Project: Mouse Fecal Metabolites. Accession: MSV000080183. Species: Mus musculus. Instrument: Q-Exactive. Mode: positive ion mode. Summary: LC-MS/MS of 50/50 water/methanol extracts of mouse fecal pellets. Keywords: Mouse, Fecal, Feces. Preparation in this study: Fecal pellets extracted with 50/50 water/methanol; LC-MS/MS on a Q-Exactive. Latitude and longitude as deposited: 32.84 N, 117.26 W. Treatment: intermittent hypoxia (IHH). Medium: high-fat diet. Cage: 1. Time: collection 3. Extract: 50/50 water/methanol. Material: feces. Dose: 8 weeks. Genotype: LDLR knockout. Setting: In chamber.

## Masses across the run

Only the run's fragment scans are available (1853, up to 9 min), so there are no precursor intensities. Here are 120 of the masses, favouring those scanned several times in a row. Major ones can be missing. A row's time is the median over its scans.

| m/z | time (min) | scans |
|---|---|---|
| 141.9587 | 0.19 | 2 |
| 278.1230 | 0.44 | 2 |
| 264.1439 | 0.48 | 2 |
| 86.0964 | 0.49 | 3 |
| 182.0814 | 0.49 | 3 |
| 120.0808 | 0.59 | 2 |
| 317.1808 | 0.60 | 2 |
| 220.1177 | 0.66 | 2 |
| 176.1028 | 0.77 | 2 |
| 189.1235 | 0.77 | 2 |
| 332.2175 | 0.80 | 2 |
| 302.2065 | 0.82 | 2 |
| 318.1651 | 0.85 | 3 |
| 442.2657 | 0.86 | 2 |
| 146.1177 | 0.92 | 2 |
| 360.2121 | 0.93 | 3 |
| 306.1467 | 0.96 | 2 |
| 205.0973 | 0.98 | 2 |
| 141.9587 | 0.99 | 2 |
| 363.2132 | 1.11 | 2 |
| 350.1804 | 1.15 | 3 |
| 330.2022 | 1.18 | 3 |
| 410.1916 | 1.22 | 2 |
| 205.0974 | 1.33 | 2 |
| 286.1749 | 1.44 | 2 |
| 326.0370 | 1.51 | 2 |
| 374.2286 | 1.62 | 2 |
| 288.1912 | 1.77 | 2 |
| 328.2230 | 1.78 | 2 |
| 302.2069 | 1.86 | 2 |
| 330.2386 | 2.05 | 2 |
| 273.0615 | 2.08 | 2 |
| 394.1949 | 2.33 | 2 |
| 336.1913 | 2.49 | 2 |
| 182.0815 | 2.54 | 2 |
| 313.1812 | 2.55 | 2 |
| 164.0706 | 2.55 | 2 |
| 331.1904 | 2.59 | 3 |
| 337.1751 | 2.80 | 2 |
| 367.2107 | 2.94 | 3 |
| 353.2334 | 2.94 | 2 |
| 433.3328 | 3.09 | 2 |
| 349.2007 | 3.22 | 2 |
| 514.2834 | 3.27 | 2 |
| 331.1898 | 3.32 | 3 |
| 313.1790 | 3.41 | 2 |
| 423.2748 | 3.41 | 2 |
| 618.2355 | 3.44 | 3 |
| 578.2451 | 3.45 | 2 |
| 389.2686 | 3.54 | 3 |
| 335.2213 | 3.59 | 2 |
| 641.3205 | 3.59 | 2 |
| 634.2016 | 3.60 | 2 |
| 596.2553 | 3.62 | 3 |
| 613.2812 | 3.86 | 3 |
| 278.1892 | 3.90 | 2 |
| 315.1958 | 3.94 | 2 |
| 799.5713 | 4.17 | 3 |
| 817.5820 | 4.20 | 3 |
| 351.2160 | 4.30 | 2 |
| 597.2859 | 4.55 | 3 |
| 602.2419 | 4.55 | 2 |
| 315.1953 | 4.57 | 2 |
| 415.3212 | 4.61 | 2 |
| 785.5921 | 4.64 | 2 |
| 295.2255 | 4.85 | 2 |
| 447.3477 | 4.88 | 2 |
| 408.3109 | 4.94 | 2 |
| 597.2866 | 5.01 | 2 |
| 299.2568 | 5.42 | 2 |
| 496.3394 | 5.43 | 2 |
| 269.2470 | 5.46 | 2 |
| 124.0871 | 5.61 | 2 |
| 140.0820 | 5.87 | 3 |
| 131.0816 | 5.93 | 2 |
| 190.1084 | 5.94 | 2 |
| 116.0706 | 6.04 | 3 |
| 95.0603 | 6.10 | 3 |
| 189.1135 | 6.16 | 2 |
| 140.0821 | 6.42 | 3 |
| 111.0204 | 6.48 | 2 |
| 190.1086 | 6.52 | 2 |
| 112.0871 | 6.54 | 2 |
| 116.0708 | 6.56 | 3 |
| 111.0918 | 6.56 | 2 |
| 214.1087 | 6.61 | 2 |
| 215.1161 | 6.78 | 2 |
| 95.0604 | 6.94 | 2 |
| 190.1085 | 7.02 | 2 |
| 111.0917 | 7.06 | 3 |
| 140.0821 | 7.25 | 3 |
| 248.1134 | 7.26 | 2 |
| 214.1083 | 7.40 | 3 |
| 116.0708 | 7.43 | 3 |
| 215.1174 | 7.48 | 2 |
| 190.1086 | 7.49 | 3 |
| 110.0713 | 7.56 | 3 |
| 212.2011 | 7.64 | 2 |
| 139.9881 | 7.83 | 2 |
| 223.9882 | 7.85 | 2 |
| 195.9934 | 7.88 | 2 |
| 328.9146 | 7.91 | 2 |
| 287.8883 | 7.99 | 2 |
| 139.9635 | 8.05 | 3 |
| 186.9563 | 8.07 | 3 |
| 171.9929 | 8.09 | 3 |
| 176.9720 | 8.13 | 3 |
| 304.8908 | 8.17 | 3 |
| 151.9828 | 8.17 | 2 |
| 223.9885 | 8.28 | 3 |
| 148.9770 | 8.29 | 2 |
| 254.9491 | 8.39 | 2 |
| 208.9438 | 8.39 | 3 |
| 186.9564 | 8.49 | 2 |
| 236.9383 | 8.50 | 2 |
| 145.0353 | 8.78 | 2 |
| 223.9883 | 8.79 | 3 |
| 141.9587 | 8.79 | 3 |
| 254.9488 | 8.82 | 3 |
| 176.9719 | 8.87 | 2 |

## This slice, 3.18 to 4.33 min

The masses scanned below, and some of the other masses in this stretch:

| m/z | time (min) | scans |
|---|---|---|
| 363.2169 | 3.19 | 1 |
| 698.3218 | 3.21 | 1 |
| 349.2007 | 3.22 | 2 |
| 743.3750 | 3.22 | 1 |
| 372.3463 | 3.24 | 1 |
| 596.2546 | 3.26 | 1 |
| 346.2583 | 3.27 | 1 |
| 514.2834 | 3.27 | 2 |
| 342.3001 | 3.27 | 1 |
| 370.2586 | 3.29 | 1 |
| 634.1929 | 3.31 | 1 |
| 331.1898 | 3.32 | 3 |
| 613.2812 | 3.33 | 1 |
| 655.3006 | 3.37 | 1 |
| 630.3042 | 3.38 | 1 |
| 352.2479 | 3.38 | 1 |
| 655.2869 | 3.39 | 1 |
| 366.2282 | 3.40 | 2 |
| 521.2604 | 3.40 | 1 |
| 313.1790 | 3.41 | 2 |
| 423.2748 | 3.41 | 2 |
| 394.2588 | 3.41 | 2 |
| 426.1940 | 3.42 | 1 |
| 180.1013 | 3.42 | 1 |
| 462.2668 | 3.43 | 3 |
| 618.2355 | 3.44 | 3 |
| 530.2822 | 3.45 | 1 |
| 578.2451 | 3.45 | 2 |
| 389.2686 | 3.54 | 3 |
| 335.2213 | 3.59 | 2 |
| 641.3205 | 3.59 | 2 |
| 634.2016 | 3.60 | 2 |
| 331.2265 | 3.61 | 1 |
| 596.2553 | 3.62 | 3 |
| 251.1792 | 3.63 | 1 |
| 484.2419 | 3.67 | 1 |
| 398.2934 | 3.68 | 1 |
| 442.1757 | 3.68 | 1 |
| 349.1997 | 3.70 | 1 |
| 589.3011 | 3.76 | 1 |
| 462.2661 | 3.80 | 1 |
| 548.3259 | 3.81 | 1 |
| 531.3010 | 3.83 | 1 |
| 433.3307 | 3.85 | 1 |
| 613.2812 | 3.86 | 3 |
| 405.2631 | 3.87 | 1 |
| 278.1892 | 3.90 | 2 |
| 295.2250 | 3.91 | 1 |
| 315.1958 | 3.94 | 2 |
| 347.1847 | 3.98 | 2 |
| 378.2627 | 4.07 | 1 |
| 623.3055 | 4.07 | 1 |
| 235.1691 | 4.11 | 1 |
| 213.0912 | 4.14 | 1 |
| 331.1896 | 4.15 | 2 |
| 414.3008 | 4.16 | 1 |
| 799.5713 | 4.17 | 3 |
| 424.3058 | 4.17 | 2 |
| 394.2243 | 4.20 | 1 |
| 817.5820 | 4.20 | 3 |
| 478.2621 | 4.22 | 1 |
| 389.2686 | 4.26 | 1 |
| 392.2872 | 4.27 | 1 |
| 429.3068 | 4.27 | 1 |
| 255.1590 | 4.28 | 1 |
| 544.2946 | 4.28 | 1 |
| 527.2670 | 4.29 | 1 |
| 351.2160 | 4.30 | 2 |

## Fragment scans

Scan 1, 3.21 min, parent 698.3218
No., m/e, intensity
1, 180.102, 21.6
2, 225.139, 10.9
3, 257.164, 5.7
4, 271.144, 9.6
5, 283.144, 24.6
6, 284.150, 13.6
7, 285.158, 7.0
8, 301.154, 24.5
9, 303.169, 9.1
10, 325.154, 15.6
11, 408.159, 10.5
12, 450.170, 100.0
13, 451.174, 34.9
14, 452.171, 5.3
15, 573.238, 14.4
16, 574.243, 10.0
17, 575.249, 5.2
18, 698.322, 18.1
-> Likely formula C35H47N5O8S ([M+H]+, ion C35H48N5O8S+). Estimated probability 0.85. Class: Tetrapyrroles and derivatives.
Assigned peaks:
- 698.322 precursor
- 574.243 C33H36NO8+
- 573.238 C28H37N4O7S+
- 450.170 C21H28N3O6S+
- 408.159 C19H26N3O5S+
- 303.169 C17H23N2O3+
- 285.158 C9H25N4O4S+
- 257.164 C16H21N2O+
- 180.102 C10H14NO2+

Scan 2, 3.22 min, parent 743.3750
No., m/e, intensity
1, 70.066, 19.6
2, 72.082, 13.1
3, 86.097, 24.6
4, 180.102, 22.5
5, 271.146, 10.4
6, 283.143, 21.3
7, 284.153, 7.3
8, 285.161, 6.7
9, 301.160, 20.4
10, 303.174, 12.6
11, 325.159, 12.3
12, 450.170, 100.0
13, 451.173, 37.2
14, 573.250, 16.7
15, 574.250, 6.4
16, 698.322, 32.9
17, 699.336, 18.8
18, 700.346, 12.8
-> Low-mass fragments fit 86.097 C5H12N+, 72.082 C4H10N+, 70.066 C4H8N+.

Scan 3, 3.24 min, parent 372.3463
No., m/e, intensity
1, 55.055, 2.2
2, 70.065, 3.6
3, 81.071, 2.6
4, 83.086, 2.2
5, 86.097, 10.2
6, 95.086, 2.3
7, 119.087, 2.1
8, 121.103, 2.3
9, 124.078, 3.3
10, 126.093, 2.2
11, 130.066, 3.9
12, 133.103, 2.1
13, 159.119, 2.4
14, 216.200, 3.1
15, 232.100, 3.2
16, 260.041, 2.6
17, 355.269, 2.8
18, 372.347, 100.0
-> Ion formula probably C22H46NO3+.

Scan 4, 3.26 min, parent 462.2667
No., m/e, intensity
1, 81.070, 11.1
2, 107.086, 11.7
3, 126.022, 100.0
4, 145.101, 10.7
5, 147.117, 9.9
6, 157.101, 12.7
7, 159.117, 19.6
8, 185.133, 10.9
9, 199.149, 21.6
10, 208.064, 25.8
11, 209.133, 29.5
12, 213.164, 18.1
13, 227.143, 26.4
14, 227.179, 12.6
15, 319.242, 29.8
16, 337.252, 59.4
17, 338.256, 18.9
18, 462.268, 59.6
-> Ion formula probably C26H40NO4S+. Estimated probability 0.64.
Assigned peaks:
- 462.268 precursor
- 337.252 C24H33O+
- 319.242 C24H31+
- 227.179 C17H23+
- 227.143 C16H19O+
- 213.164 C16H21+
- 209.133 C16H17+
- 208.064 C7H14NO4S+
- 199.149 C15H19+
- 185.133 C14H17+
- 159.117 C12H15+
- 157.101 C12H13+
- 147.117 C11H15+
- 145.101 C11H13+
- 126.022 C2H8NO3S+
- 107.086 C8H11+
- 81.070 C6H9+

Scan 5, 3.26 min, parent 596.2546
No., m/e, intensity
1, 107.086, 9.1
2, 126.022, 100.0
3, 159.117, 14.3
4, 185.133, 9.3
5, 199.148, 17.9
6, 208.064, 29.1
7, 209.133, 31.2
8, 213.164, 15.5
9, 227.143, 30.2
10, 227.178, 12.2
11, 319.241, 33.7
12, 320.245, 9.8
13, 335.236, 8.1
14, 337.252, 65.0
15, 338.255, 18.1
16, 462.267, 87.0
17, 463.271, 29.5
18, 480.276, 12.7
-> Tentatively 3-Sulfocholyltaurine, CC(CCC(=O)NCCS(=O)(=O)O)C1CCC2C3C(O)CC4CC(OS(=O)(=O)O)CCC4(C)C3CC(O)C12C or a related isomer (C26H45NO10S2, [M+H]+). Estimated probability 0.52.
Chance of each structure for C26H45NO10S2 [M+H]+:
- 0.17 3-Sulfocholyltaurine, CC(CCC(=O)NCCS(=O)(=O)O)C1CCC2C3C(O)CC4CC(OS(=O)(=O)O)CCC4(C)C3CC(O)C12C
- 0.09 CC(CCC(=O)NCCS(=O)(=O)O)C1CCC2C3C(OS(=O)(=O)O)CC4CC(O)CCC4(C)C3CC(O)C12C
- 0.05 CC(CCC(=O)NCCS(=O)(=O)O)C1CCC2C3C(OS(=O)(=O)O)C(O)C4CC(O)CCC4(C)C3CCC12C
- 0.69 other
Assigned peaks:
- 462.267 C22H40NO9+
- 337.252 C24H33O+
- 335.236 C24H31O+
- 319.241 C24H31+
- 227.178 C17H23+
- 227.143 C16H19O+
- 213.164 C16H21+
- 209.133 C16H17+
- 208.064 C7H14NO4S+
- 199.148 C15H19+
- 185.133 C14H17+
- 159.117 C12H15+
- 126.022 C2H8NO3S+
- 107.086 C8H11+

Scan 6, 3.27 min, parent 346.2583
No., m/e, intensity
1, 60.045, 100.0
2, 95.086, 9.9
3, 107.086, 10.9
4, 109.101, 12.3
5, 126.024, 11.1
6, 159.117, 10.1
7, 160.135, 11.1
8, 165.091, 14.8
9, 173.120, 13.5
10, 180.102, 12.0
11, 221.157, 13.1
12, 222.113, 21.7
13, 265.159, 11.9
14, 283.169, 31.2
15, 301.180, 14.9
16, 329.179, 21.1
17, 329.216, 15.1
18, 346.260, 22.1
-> Ion formula C18H36NO5+; adduct and structure open. This scan alone may not settle the call. Estimated probability 0.91.
Assigned peaks:
- 346.260 precursor
- 180.102 C10H14NO2+
- 173.120 C12H15N+•
- 165.091 C10H13O2+
- 159.117 C12H15+
- 109.101 C8H13+
- 107.086 C8H11+
- 95.086 C7H11+
- 60.045 C2H6NO+

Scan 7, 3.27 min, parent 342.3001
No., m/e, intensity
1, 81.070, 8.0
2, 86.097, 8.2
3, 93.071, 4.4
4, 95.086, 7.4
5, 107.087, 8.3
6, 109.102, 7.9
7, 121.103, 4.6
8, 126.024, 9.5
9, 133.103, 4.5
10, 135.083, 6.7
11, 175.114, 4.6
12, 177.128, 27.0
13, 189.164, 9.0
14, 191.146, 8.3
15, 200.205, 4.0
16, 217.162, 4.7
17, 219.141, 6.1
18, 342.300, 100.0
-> Ion formula C20H40NO3+; adduct and structure open. This scan alone may not settle the call.

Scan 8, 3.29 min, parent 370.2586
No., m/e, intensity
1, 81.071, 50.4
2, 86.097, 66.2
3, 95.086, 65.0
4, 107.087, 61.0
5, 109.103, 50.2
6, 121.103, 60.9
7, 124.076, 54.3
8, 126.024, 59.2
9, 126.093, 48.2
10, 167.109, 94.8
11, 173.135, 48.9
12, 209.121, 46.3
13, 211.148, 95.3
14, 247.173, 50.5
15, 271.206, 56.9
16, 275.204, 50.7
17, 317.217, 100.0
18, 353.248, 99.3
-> Ion formula C20H36NO5+; adduct and structure open. This scan alone may not settle the call.

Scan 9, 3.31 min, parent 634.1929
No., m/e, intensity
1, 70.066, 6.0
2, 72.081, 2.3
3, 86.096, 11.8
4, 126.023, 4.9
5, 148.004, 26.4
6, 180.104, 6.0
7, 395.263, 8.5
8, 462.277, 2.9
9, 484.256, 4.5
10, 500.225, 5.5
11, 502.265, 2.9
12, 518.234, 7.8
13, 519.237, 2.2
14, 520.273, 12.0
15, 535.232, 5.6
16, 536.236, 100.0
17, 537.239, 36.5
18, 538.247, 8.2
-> Ion formula probably C34H28N5O8+. Another ion of the same compound would help confirm this. Much of the strong signal is not assigned to this ion.

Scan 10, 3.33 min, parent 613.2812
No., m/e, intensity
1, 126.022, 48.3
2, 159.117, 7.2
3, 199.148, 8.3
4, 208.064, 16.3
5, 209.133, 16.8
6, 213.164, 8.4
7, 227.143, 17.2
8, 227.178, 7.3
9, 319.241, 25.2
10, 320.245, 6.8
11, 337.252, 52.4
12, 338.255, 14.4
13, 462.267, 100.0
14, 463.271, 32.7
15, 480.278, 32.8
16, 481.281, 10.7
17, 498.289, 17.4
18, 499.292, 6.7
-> Comes out with scan 5, and together they fit one molecule, C26H45NO10S2, as [M+H]+ there and [M+NH4]+ here. Tentatively 3-Sulfocholyltaurine, CC(CCC(=O)NCCS(=O)(=O)O)C1CCC2C3C(O)CC4CC(OS(=O)(=O)O)CCC4(C)C3CC(O)C12C or a related isomer (C26H45NO10S2, [M+NH4]+). Estimated probability 0.52. Class: Steroids and steroid derivatives.
Chance of each structure for C26H45NO10S2 [M+NH4]+:
- 0.28 3-Sulfocholyltaurine, CC(CCC(=O)NCCS(=O)(=O)O)C1CCC2C3C(O)CC4CC(OS(=O)(=O)O)CCC4(C)C3CC(O)C12C
- 0.14 CC(CCC(=O)NCCS(=O)(=O)O)C1CCC2C3C(OS(=O)(=O)O)CC4CC(O)CCC4(C)C3CC(O)C12C
- 0.03 CC(CCC(=O)NCCS(=O)(=O)O)C1CCC2C3C(O)CC4CC(O)CCC4(C)C3CC(OS(=O)(=O)O)C12C (in silico)
- 0.55 other
Assigned peaks:
- 480.278 C22H42NO10+
- 462.267 C22H40NO9+
- 227.178 C17H23+
- 227.143 C16H19O+
- 213.164 C16H21+
- 208.064 C7H14NO4S+
- 199.148 C15H19+
- 159.117 C12H15+
- 126.022 C2H8NO3S+

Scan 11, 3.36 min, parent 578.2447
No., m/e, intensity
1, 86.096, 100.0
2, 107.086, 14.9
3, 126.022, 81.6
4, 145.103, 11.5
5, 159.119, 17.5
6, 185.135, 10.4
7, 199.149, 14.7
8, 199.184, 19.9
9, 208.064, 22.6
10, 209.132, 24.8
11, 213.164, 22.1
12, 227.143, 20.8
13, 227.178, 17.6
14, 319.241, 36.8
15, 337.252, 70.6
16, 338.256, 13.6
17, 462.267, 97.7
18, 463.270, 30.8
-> Tentatively 3-Sulfocholyltaurine, CC(CCC(=O)NCCS(=O)(=O)O)C1CCC2C3C(O)CC4CC(OS(=O)(=O)O)CCC4(C)C3CC(O)C12C or a related isomer (C26H45NO10S2, [M+H-H2O]+). Estimated probability 0.52.
Chance of each structure:
- 0.20 3-Sulfocholyltaurine, CC(CCC(=O)NCCS(=O)(=O)O)C1CCC2C3C(O)CC4CC(OS(=O)(=O)O)CCC4(C)C3CC(O)C12C as [M+H-H2O]+
- 0.07 CC(CCC(=O)NCCS(=O)(=O)O)C1CCC2C3C(OS(=O)(=O)O)CC4CC(O)CCC4(C)C3CC(O)C12C as [M+H-H2O]+
- 0.06 CC(CCC(=O)NCCS(=O)(=O)O)C1CCC2C3C(O)C=C4CC(OS(=O)(=O)O)CCC4(C)C3CCC12C as [M+H]+
- 0.67 other
Assigned peaks:
- 337.252 C24H33O+
- 319.241 C24H31+
- 227.143 C16H19O+
- 213.164 C16H21+
- 209.132 C16H17+
- 208.064 C7H14NO4S+
- 199.149 C15H19+
- 185.135 C11H21S+
- 126.022 C2H8NO3S+
- 107.086 C8H11+
- 86.096 C5H12N+

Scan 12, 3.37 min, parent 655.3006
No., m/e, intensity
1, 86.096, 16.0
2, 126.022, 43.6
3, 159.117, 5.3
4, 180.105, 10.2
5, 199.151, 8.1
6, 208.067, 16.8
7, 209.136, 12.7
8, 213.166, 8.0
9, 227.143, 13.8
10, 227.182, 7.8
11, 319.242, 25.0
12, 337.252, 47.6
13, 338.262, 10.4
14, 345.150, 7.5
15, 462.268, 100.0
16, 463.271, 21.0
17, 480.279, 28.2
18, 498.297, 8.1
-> Low-mass fragments fit 159.117 C12H15+, 86.096 C5H12N+.

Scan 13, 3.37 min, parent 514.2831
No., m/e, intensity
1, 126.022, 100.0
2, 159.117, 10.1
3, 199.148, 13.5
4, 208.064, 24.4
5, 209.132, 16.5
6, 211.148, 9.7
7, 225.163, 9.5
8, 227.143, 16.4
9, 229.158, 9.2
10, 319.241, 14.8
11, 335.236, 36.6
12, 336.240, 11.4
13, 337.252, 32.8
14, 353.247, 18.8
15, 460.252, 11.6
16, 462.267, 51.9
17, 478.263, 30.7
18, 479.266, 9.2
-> Likely formula C26H43NO7S ([M+H]+, ion C26H44NO7S+). Estimated probability 0.90.
Chance of each structure for C26H43NO7S [M+H]+:
- 0.54 7-oxo-taurodeoxycholate, CC(CCC(=O)NCCS(=O)(=O)O)C1CCC2C3C(=O)CC4CC(O)CCC4(C)C3CC(O)C12C
- 0.46 other
Assigned peaks:
- 478.263 C26H40NO5S+ loss of 2 H2O
- 460.252 C26H38NO4S+ loss of 3 H2O
- 353.247 C24H33O2+
- 337.252 C24H33O+
- 335.236 C24H31O+
- 319.241 C24H31+
- 229.158 C16H21O+
- 227.143 C16H19O+
- 225.163 C17H21+
- 211.148 C16H19+
- 209.132 C16H17+
- 208.064 C7H14NO4S+
- 199.148 C15H19+
- 159.117 C12H15+
- 126.022 C2H8NO3S+

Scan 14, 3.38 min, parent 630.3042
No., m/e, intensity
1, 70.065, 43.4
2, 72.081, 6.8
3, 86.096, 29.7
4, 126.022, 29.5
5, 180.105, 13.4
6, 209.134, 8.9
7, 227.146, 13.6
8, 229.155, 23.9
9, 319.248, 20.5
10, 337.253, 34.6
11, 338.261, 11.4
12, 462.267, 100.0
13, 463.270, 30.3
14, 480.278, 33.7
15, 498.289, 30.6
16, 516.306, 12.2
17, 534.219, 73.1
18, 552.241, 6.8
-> Low-mass fragments fit 86.096 C5H12N+, 72.081 C4H10N+, 70.065 C4H8N+.

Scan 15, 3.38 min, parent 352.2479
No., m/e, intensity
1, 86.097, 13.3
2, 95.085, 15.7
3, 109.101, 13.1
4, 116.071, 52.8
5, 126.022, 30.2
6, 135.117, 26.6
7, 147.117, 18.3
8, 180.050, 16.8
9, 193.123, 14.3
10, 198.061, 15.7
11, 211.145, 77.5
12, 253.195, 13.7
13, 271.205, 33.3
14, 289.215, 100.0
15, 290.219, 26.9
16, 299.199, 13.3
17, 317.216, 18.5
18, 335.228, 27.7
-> Ion formula probably C20H34NO4+. Estimated probability 0.58.
Assigned peaks:
- 299.199 C20H27O2+ loss of 2 H2O + NH3
- 289.215 C19H29O2+ loss of CH5NO2
- 271.205 C19H27O+
- 253.195 C19H25+
- 193.123 C12H17O2+
- 147.117 C11H15+
- 135.117 C10H15+
- 109.101 C8H13+
- 95.085 C7H11+

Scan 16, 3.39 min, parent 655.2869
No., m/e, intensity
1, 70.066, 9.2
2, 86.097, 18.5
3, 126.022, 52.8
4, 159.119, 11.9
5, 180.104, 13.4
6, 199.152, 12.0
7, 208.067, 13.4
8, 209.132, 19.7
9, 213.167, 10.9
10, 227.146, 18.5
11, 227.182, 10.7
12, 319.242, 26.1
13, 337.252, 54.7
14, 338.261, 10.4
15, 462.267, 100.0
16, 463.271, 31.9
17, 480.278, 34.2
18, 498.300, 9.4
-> Likely formula C28H47NO11S2 ([M+NH4]+, ion C28H51N2O11S2+). Estimated probability 0.74.
Assigned peaks:
- 462.267 C26H40NO4S+
- 338.261 C24H34O+•
- 227.182 C14H27S+
- 227.146 C13H23OS+
- 213.167 C13H25S+
- 208.067 C10H12N2OS+•
- 199.152 C12H23S+
- 180.104 C7H18NO2S+
- 126.022 C2H8NO3S+
- 86.097 C5H12N+
- 70.066 C4H8N+

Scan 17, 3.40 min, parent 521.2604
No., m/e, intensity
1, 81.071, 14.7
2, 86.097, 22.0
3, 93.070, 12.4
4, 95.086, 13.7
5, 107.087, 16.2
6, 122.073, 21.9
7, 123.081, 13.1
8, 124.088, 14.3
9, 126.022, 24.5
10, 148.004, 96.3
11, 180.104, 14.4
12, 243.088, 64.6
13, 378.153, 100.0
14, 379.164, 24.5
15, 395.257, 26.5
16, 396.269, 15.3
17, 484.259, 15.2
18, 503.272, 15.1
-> Low-mass fragments fit 95.086 C7H11+, 93.070 C7H9+, 86.097 C5H12N+, 81.071 C6H9+.

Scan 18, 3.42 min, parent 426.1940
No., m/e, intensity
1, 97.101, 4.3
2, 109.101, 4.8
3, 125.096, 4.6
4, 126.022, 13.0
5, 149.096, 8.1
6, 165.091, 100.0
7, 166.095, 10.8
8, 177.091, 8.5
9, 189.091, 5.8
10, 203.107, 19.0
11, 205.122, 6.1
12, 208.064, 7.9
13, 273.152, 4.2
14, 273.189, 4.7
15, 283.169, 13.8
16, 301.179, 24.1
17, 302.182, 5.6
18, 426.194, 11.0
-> Likely formula C21H31NO6S ([M+H]+, ion C21H32NO6S+). Estimated probability 0.83.
Assigned peaks:
- 426.194 precursor
- 301.179 C19H25O3+
- 283.169 C19H23O2+
- 273.189 C15H29O2S+
- 273.152 C14H25O3S+
- 208.064 C7H14NO4S+
- 205.122 C13H17O2+
- 203.107 C13H15O2+
- 189.091 C12H13O2+
- 177.091 C11H13O2+
- 165.091 C10H13O2+
- 149.096 C10H13O+
- 126.022 C2H8NO3S+
- 125.096 C8H13O+
- 109.101 C8H13+
- 97.101 C7H13+

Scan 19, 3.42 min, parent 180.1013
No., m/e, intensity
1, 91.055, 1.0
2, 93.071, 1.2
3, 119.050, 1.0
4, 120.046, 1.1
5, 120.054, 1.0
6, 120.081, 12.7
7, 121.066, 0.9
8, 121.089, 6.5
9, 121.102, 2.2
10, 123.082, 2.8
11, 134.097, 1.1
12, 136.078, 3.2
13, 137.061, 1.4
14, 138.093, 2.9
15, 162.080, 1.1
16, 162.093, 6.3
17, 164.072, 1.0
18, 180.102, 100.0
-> Likely formula C10H13NO2 ([M+H]+, ion C10H14NO2+). This scan alone may not settle the call. Estimated probability 0.80.
Assigned peaks:
- 180.102 precursor
- 134.097 C9H12N+ loss of CH2O2
- 121.089 C8H11N+•
- 121.066 C8H9O+ loss of C2H5NO
- 120.081 C8H10N+ loss of C2H4O2
- 93.071 C7H9+ loss of C3H5NO2
- 91.055 C7H7+ loss of C3H7NO2

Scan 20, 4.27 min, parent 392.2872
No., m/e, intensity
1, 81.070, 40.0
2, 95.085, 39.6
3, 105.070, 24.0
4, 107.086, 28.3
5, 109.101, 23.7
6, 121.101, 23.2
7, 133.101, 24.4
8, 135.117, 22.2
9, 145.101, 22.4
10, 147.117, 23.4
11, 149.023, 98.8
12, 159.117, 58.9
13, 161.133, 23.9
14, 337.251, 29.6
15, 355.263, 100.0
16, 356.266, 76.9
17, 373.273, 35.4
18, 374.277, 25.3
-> Likely formula C24H38O4 ([M+H]+, ion C24H39O4+). What was isolated is the M+1 isotope of that ion. Estimated probability 0.76.

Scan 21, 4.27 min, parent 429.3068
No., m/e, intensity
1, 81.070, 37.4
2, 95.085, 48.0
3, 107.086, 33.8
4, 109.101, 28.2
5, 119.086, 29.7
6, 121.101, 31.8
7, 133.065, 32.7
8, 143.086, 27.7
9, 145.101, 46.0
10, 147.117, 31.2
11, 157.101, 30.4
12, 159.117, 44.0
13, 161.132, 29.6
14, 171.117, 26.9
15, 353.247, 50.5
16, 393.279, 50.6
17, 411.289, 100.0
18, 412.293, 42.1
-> Low-mass fragments fit 171.117 C13H15+, 161.132 C12H17+, 159.117 C12H15+, 157.101 C12H13+, 147.117 C11H15+, 145.101 C11H13+, 143.086 C11H11+, 121.101 C9H13+, 119.086 C9H11+, 109.101 C8H13+, 107.086 C8H11+, 95.085 C7H11+, 81.070 C6H9+.

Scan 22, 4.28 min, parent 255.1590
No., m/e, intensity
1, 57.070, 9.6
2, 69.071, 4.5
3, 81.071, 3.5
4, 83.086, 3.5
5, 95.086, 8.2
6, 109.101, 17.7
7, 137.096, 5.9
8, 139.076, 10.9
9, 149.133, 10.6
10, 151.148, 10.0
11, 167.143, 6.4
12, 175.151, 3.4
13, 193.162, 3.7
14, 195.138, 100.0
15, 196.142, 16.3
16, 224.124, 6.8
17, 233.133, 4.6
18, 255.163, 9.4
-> Likely formula C14H22O4 ([M+H]+, ion C14H23O4+). Estimated probability 0.89.
Assigned peaks:
- 195.138 C12H19O2+ loss of C2H4O2
- 167.143 C11H19O+ loss of C3H4O3
- 151.148 C11H19+
- 149.133 C11H17+
- 139.076 C8H11O2+
- 137.096 C9H13O+
- 109.101 C8H13+
- 95.086 C7H11+
- 69.071 C5H9+
- 57.070 C4H9+

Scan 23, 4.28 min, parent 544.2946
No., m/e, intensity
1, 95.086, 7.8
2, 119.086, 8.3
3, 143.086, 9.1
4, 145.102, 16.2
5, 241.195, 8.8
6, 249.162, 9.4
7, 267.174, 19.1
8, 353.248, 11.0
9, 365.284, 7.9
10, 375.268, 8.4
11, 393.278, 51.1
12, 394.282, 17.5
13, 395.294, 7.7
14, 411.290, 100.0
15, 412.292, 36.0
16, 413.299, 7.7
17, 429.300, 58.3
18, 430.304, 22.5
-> Ion formula C27H46NO8S+; adduct and structure open.

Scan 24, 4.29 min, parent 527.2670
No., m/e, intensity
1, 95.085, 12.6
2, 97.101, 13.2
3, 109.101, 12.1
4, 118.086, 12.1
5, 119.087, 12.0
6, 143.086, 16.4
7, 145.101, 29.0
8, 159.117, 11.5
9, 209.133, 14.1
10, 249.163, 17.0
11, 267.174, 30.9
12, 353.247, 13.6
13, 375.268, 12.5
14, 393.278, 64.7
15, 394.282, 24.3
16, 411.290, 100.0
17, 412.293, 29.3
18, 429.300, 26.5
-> Likely formula C27H42O8S ([M+H]+, ion C27H43O8S+). Estimated probability 0.76. Class: Steroids and steroid derivatives.
Assigned peaks:
- 429.300 C27H41O4+ loss of H2O4S
- 353.247 C24H33O2+
- 267.174 C19H23O+
- 249.163 C19H21+
- 209.133 C16H17+
- 159.117 C12H15+
- 145.101 C11H13+
- 143.086 C11H11+
- 109.101 C8H13+
- 97.101 C7H13+
- 95.085 C7H11+

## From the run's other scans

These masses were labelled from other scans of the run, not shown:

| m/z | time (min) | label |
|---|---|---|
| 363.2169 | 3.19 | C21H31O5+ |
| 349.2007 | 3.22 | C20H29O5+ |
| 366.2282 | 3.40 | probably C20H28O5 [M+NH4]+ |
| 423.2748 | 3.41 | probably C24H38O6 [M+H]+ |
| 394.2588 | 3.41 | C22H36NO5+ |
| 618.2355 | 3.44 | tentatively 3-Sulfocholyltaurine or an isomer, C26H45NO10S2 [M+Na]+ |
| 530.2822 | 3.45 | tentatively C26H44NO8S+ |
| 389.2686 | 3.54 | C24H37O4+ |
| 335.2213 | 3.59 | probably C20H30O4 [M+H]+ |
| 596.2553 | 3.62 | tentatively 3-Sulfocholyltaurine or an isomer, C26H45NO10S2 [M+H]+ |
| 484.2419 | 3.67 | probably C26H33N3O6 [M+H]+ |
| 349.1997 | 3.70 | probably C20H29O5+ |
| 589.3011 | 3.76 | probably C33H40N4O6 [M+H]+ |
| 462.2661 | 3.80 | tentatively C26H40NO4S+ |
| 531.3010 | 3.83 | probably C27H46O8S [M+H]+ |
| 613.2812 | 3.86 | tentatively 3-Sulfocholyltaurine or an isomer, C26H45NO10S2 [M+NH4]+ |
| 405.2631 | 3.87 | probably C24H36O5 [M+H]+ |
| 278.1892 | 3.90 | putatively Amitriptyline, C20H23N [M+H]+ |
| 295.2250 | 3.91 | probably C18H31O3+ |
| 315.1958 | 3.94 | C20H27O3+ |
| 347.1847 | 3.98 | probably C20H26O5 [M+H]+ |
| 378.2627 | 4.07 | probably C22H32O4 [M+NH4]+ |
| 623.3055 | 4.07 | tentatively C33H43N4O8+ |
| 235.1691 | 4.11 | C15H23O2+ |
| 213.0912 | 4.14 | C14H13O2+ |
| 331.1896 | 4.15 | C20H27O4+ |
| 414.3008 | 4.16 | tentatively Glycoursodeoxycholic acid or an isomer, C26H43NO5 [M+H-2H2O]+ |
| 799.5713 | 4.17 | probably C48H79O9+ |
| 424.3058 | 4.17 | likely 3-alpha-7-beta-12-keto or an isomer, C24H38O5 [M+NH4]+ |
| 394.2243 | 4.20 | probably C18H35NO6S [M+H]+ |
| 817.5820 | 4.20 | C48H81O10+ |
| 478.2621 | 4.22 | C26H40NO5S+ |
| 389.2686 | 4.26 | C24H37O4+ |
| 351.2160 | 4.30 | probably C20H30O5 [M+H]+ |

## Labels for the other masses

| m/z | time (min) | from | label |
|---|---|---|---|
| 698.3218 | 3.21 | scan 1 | probably C35H47N5O8S [M+H]+ |
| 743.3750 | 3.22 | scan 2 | not assigned |
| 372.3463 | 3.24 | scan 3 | tentatively C22H46NO3+ |
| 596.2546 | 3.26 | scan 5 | tentatively 3-Sulfocholyltaurine or an isomer, C26H45NO10S2 [M+H]+ |
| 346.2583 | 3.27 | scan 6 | probably C18H36NO5+ |
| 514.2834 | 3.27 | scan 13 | probably C26H43NO7S [M+H]+ |
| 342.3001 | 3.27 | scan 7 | probably C20H40NO3+ |
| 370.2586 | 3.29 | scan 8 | probably C20H36NO5+ |
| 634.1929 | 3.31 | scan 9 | tentatively C34H28N5O8+ (the spectrum may be mixed) |
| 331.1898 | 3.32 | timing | probably [M+H-H2O]+ of the molecule that gives 366.2282 (C20H28O5) |
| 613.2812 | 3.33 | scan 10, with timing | probably [M+NH4]+ of the molecule that gives 596.2546 (tentatively 3-Sulfocholyltaurine or an isomer) |
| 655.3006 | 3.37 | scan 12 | not assigned |
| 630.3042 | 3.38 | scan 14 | not assigned |
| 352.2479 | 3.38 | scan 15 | tentatively C20H34NO4+ |
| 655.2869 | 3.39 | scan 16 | probably C28H47NO11S2 [M+NH4]+ |
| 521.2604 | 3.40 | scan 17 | not assigned |
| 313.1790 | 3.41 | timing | probably [M+H-2H2O]+ of the molecule that gives 366.2282 (C20H28O5) |
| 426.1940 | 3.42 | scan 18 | probably C21H31NO6S [M+H]+ |
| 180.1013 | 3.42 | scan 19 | probably C10H13NO2 [M+H]+ |
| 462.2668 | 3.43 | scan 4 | tentatively C26H40NO4S+ |
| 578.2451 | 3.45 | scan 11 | tentatively 3-Sulfocholyltaurine or an isomer, C26H45NO10S2 [M+H-H2O]+ |
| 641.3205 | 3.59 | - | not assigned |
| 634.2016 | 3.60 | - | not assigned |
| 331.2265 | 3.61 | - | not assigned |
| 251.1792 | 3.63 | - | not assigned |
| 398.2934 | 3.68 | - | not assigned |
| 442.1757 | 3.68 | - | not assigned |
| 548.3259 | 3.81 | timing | probably [M+NH4]+ of the molecule that gives 531.3010 (C27H46O8S) |
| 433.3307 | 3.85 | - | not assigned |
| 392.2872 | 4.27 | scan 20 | perhaps an isotope peak of C24H39O4+ |
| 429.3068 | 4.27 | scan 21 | not assigned |
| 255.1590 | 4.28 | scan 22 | probably C14H22O4 [M+H]+ |
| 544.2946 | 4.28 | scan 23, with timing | probably [M+NH4]+ of the molecule that gives 527.2670 (C27H42O8S) |
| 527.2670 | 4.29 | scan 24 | probably C27H42O8S [M+H]+ |

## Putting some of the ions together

- At 3.26 min, 2 masses probably come from one molecule, tentatively 3-Sulfocholyltaurine or an isomer (C26H45NO10S2): 596.2546 [M+H]+ and 613.2812 [M+NH4]+.
- At 3.40 min, 3 masses probably come from one molecule, C20H28O5: 366.2282 [M+NH4]+, 331.1898 [M+H-H2O]+ and 313.1790 [M+H-2H2O]+.
- At 3.83 min, 2 masses probably come from one molecule, C27H46O8S: 531.3010 [M+H]+ and 548.3259 [M+NH4]+.
- At 4.29 min, 2 masses probably come from one molecule, C27H42O8S: 527.2670 [M+H]+ and 544.2946 [M+NH4]+.